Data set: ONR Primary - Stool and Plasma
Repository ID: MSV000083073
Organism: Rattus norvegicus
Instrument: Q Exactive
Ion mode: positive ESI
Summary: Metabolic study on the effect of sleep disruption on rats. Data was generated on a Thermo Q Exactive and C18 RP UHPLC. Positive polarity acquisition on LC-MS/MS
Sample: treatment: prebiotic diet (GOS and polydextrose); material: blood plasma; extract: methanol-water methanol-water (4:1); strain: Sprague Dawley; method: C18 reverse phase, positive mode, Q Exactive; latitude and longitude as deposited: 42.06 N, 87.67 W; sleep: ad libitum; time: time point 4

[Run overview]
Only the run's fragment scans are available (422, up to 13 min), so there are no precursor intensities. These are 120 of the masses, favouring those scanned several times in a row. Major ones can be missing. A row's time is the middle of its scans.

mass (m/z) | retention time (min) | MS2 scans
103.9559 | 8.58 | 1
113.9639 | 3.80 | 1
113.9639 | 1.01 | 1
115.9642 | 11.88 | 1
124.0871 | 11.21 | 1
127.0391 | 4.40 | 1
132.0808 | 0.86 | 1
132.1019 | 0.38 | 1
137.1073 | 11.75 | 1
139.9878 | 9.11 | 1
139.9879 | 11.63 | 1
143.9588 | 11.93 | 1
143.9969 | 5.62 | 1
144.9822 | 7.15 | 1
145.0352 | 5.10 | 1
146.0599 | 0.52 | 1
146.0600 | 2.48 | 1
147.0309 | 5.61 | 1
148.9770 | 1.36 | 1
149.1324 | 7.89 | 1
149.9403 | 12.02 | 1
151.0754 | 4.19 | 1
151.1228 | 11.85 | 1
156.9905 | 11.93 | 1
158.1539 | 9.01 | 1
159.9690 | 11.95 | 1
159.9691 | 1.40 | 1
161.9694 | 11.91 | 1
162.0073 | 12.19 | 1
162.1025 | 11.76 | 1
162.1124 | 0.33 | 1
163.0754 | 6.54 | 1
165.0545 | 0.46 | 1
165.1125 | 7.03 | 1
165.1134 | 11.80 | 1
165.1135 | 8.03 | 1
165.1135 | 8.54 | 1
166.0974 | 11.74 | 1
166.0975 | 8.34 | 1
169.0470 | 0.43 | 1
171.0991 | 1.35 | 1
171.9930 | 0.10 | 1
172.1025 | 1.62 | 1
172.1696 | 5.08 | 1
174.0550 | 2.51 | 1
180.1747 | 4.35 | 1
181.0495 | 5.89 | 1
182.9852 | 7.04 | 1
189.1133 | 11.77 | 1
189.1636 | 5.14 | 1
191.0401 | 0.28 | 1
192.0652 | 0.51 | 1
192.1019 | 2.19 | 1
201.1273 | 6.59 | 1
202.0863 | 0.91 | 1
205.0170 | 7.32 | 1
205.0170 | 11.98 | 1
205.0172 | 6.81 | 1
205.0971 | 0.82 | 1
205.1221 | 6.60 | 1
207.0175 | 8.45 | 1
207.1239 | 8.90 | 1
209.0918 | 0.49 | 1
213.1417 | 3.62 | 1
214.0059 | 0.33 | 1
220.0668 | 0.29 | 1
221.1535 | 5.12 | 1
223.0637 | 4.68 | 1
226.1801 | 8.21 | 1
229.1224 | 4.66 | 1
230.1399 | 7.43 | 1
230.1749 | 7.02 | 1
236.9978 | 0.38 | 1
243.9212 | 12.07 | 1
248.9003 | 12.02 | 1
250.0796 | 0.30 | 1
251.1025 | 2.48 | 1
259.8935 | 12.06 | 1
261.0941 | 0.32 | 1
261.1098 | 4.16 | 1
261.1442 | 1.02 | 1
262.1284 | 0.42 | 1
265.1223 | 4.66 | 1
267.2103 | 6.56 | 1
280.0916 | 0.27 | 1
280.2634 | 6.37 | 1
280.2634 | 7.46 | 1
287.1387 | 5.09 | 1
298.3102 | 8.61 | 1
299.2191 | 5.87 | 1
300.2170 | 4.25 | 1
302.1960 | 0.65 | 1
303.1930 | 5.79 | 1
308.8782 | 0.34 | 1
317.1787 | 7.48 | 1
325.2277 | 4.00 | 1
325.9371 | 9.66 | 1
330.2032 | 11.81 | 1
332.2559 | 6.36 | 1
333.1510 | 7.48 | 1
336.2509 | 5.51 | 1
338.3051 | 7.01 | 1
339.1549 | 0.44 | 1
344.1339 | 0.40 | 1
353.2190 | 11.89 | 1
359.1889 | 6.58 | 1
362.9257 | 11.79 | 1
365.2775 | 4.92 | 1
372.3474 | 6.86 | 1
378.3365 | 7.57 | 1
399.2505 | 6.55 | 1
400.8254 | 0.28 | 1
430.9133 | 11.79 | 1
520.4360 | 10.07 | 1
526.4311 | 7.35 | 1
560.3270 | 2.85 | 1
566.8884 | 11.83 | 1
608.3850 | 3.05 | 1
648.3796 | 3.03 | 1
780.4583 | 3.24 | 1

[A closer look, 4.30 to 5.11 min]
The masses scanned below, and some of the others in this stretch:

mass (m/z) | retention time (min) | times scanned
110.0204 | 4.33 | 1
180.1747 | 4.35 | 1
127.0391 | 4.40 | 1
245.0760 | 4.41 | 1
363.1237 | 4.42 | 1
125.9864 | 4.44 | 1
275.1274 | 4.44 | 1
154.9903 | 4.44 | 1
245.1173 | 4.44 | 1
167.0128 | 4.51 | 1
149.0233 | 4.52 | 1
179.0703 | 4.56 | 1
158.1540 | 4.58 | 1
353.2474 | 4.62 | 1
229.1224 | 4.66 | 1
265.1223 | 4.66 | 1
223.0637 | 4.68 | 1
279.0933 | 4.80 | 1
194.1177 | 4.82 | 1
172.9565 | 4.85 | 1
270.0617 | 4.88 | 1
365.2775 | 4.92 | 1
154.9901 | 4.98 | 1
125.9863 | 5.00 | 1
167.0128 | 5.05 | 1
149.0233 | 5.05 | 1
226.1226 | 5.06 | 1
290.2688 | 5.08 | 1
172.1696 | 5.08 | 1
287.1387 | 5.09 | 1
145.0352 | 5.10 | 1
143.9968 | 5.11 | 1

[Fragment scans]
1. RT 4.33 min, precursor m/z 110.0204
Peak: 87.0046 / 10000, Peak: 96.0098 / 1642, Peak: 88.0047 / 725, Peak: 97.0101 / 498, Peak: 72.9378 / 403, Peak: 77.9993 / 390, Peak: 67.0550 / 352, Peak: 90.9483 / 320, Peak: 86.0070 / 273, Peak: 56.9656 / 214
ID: Reads as inorganic or metal-containing ion. This scan alone may not settle the call.

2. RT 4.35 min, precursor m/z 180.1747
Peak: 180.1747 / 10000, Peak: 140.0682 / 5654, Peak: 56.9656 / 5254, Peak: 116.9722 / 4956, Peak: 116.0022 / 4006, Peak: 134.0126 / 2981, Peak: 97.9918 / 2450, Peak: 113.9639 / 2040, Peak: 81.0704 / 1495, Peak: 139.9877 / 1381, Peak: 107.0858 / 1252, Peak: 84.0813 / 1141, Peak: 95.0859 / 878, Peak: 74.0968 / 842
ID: Ion formula C12H22N+; adduct and structure open. This scan alone may not settle the call. Much of the strong signal is not assigned to this ion.

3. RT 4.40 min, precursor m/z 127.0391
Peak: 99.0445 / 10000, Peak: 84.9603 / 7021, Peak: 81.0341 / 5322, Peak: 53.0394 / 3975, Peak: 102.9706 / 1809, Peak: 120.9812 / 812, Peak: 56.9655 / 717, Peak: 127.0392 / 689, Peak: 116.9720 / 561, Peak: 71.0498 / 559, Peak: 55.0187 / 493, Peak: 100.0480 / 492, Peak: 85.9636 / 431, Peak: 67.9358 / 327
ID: Ion formula C6H7O3+; adduct and structure open.
Assigned peaks:
  m/z 127.0392 precursor
  m/z 99.0445 C5H7O2+ loss of CO
  m/z 81.0341 C5H5O+ loss of CH2O2
  m/z 71.0498 C4H7O+ loss of C2O2
  m/z 55.0187 C3H3O+ loss of C3H4O2
  m/z 53.0394 C4H5+ loss of C2H2O3

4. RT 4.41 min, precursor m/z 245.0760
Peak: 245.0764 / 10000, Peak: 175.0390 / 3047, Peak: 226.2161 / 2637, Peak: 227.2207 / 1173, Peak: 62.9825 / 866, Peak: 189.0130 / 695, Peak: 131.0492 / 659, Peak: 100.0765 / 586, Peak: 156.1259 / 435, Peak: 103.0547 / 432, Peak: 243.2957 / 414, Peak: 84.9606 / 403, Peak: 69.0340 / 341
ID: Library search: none. No confident formula. Losses from the precursor: C4H8 to 189.0130. Fragments with one fitting formula: 103.0547 C8H7+, 69.0340 C4H5O+.

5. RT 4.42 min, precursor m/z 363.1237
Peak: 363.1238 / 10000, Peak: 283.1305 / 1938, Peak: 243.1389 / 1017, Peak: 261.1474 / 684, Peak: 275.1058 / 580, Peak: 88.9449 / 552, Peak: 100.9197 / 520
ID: Ion formula C17H24NaO5S+; adduct and structure open. Another ion of the same compound would help confirm this.

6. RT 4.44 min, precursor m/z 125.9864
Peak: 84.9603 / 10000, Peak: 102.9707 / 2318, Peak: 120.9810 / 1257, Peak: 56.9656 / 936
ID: Probably not a sample metabolite as such: calcium adduct ion, CaC3H4NO2+.

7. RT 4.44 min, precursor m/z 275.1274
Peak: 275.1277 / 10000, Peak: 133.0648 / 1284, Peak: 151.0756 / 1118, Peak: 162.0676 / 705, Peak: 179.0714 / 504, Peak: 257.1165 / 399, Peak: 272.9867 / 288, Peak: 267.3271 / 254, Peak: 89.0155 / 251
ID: Ion formula C16H19O4+; adduct and structure open.
Assigned peaks:
  m/z 275.1277 precursor
  m/z 179.0714 C10H11O3+ loss of C6H8O
  m/z 162.0676 C10H10O2+•
  m/z 151.0756 C9H11O2+
  m/z 133.0648 C9H9O+

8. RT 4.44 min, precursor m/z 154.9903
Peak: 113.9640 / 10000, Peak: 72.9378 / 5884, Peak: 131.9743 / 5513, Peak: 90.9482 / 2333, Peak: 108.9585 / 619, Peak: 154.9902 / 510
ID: Reads as inorganic or metal-containing ion.

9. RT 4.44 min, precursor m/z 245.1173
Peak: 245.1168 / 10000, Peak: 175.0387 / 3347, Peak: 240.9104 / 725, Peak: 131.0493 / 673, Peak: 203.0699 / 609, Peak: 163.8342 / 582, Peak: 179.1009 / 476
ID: Ion formula C15H17O3+; adduct and structure open.
Assigned peaks:
  m/z 245.1168 precursor
  m/z 203.0699 C12H11O3+ loss of C3H6
  m/z 175.0387 C10H7O3+ loss of C5H10
  m/z 131.0493 C9H7O+

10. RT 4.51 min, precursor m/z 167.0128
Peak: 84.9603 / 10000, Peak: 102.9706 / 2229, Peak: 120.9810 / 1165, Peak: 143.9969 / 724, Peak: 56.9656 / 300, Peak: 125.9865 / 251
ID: Reads as inorganic or metal-containing ion.

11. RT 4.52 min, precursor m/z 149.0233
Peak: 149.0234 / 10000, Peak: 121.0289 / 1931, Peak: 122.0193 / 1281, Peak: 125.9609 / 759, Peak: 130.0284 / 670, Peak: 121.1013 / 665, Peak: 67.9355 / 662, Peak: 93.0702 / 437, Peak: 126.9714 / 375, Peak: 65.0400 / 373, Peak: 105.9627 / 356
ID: Ion formula C8H5O3+; adduct and structure open.

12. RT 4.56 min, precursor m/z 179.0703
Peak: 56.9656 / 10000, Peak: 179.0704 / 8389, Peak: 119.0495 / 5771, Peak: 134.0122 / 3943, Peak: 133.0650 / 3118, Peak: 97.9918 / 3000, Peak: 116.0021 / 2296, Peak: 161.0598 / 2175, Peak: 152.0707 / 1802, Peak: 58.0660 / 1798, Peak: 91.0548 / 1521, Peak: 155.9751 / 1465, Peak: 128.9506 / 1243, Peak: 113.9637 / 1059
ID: Ion formula C10H11O3+; adduct and structure open. This scan alone may not settle the call.

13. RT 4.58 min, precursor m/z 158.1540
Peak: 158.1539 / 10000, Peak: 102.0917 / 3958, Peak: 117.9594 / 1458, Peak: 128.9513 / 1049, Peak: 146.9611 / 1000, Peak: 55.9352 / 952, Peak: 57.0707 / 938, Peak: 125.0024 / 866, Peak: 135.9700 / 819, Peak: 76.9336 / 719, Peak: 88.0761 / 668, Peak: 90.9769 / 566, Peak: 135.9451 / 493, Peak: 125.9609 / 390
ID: C9H20NO+; most likely C9H19NO as [M+H]+. No structure assigned.

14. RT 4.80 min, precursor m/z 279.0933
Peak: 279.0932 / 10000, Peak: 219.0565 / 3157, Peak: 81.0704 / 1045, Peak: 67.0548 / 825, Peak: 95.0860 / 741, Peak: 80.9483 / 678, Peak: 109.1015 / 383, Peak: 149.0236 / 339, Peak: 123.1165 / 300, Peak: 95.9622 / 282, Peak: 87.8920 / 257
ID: Best ion formula, uncertain: C18H16OP+. This scan alone may not settle the call.

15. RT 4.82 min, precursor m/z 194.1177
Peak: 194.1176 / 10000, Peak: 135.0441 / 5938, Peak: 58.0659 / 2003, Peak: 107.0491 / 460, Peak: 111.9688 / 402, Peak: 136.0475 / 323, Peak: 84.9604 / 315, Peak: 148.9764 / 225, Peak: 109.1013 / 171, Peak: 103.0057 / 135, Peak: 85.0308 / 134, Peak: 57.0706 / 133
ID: Tentatively (4-carboxyphenyl)methyl-trimethylazanium, C[N+](C)(C)Cc1ccc(C(=O)O)cc1 (C11H16NO2, [M]+).
Assigned peaks:
  m/z 194.1176 precursor
  m/z 135.0441 C8H7O2+ loss of C3H9N
  m/z 107.0491 C7H7O+ loss of C4H9NO
  m/z 58.0659 C3H8N+
Structure candidates for C11H16NO2 [M]+, most likely first:
  57% (4-carboxyphenyl)methyl-trimethylazanium, C[N+](C)(C)Cc1ccc(C(=O)O)cc1
  6% (3-carboxyphenyl)methyl-trimethylazanium, C[N+](C)(C)Cc1cccc(C(=O)O)c1
  37% other

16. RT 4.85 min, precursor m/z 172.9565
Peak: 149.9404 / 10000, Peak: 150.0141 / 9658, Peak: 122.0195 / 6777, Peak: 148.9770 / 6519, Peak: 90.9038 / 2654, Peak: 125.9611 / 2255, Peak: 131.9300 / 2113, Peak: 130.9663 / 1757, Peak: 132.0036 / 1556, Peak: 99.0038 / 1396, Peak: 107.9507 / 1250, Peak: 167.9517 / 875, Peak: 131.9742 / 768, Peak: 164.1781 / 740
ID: Reads as inorganic or metal-containing ion.

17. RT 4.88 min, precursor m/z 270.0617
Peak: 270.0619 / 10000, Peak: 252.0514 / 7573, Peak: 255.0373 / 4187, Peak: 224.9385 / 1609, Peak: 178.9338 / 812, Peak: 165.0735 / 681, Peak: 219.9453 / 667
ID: Best ion formula, uncertain: C12H16NO2S2+. This scan alone may not settle the call.
Assigned peaks:
  m/z 270.0619 precursor
  m/z 252.0514 C12H14NOS2+ loss of H2O
  m/z 165.0735 C10H13S+

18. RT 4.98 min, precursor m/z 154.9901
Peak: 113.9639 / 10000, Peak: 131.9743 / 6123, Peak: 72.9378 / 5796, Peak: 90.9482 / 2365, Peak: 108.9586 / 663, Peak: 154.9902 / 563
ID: Reads as inorganic or metal-containing ion.

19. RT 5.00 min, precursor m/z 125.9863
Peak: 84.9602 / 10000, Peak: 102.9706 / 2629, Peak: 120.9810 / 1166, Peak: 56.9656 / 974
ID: Probably not a sample metabolite as such: calcium adduct ion, CaC3H4NO2+.

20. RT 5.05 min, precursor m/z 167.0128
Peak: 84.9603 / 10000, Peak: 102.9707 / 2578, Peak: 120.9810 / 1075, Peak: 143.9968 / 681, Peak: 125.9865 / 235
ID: Reads as inorganic or metal-containing ion.

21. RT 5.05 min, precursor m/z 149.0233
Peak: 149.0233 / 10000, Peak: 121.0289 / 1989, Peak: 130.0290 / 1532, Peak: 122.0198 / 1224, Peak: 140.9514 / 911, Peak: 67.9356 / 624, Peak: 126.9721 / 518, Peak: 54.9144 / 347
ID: Best ion formula, uncertain: C8H5O3+.

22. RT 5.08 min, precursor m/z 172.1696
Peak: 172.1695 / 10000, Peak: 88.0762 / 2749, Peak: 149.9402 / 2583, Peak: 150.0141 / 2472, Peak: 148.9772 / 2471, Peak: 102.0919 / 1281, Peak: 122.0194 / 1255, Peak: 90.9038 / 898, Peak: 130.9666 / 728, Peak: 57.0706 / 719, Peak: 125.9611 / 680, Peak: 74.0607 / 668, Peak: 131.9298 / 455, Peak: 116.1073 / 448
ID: C10H22NO+; most likely C10H21NO as [M+H]+. No structure assigned.

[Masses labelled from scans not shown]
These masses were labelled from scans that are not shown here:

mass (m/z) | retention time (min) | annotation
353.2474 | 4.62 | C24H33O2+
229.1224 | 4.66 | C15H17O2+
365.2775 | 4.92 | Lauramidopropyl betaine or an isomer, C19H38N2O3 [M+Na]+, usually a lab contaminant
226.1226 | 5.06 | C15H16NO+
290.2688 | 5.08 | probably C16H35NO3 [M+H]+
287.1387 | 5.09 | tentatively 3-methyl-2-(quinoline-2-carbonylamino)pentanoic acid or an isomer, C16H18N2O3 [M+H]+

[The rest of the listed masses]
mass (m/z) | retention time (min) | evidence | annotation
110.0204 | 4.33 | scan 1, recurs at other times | probably an inorganic or metal-containing ion (perhaps background, or a peak's tail)
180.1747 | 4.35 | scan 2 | probably C12H22N+ (the spectrum may be mixed)
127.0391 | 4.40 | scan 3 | C6H7O3+
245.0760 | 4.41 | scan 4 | unlabelled
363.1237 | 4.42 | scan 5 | probably C17H24NaO5S+
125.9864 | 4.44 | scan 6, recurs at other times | probably a calcium adduct ion (perhaps background, or a peak's tail)
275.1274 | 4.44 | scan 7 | C16H19O4+
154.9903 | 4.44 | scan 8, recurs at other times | probably an inorganic or metal-containing ion (perhaps background, or a peak's tail)
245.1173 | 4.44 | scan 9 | C15H17O3+
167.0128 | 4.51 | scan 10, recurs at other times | probably an inorganic or metal-containing ion (perhaps background, or a peak's tail)
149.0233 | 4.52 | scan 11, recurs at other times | probably C8H5O3+ (perhaps background, or a peak's tail)
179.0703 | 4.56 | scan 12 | probably C10H11O3+
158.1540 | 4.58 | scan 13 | probably C9H19NO [M+H]+
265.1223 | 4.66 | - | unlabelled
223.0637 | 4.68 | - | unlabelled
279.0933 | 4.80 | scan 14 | tentatively C18H16OP+
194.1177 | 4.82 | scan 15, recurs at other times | tentatively (4-carboxyphenyl)methyl-trimethylazanium, C11H16NO2 [M]+, usually a lab contaminant (perhaps background, or a peak's tail)
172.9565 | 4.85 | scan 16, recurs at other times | probably an inorganic or metal-containing ion (perhaps background, or a peak's tail)
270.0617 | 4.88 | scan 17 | tentatively C12H16NO2S2+
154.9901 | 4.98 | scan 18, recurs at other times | probably an inorganic or metal-containing ion (perhaps background, or a peak's tail)
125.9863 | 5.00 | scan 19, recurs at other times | probably a calcium adduct ion (perhaps background, or a peak's tail)
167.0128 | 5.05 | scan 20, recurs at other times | probably an inorganic or metal-containing ion (perhaps background, or a peak's tail)
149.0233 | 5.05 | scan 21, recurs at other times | tentatively C8H5O3+ (perhaps background, or a peak's tail)
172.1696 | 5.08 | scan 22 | probably C10H21NO [M+H]+
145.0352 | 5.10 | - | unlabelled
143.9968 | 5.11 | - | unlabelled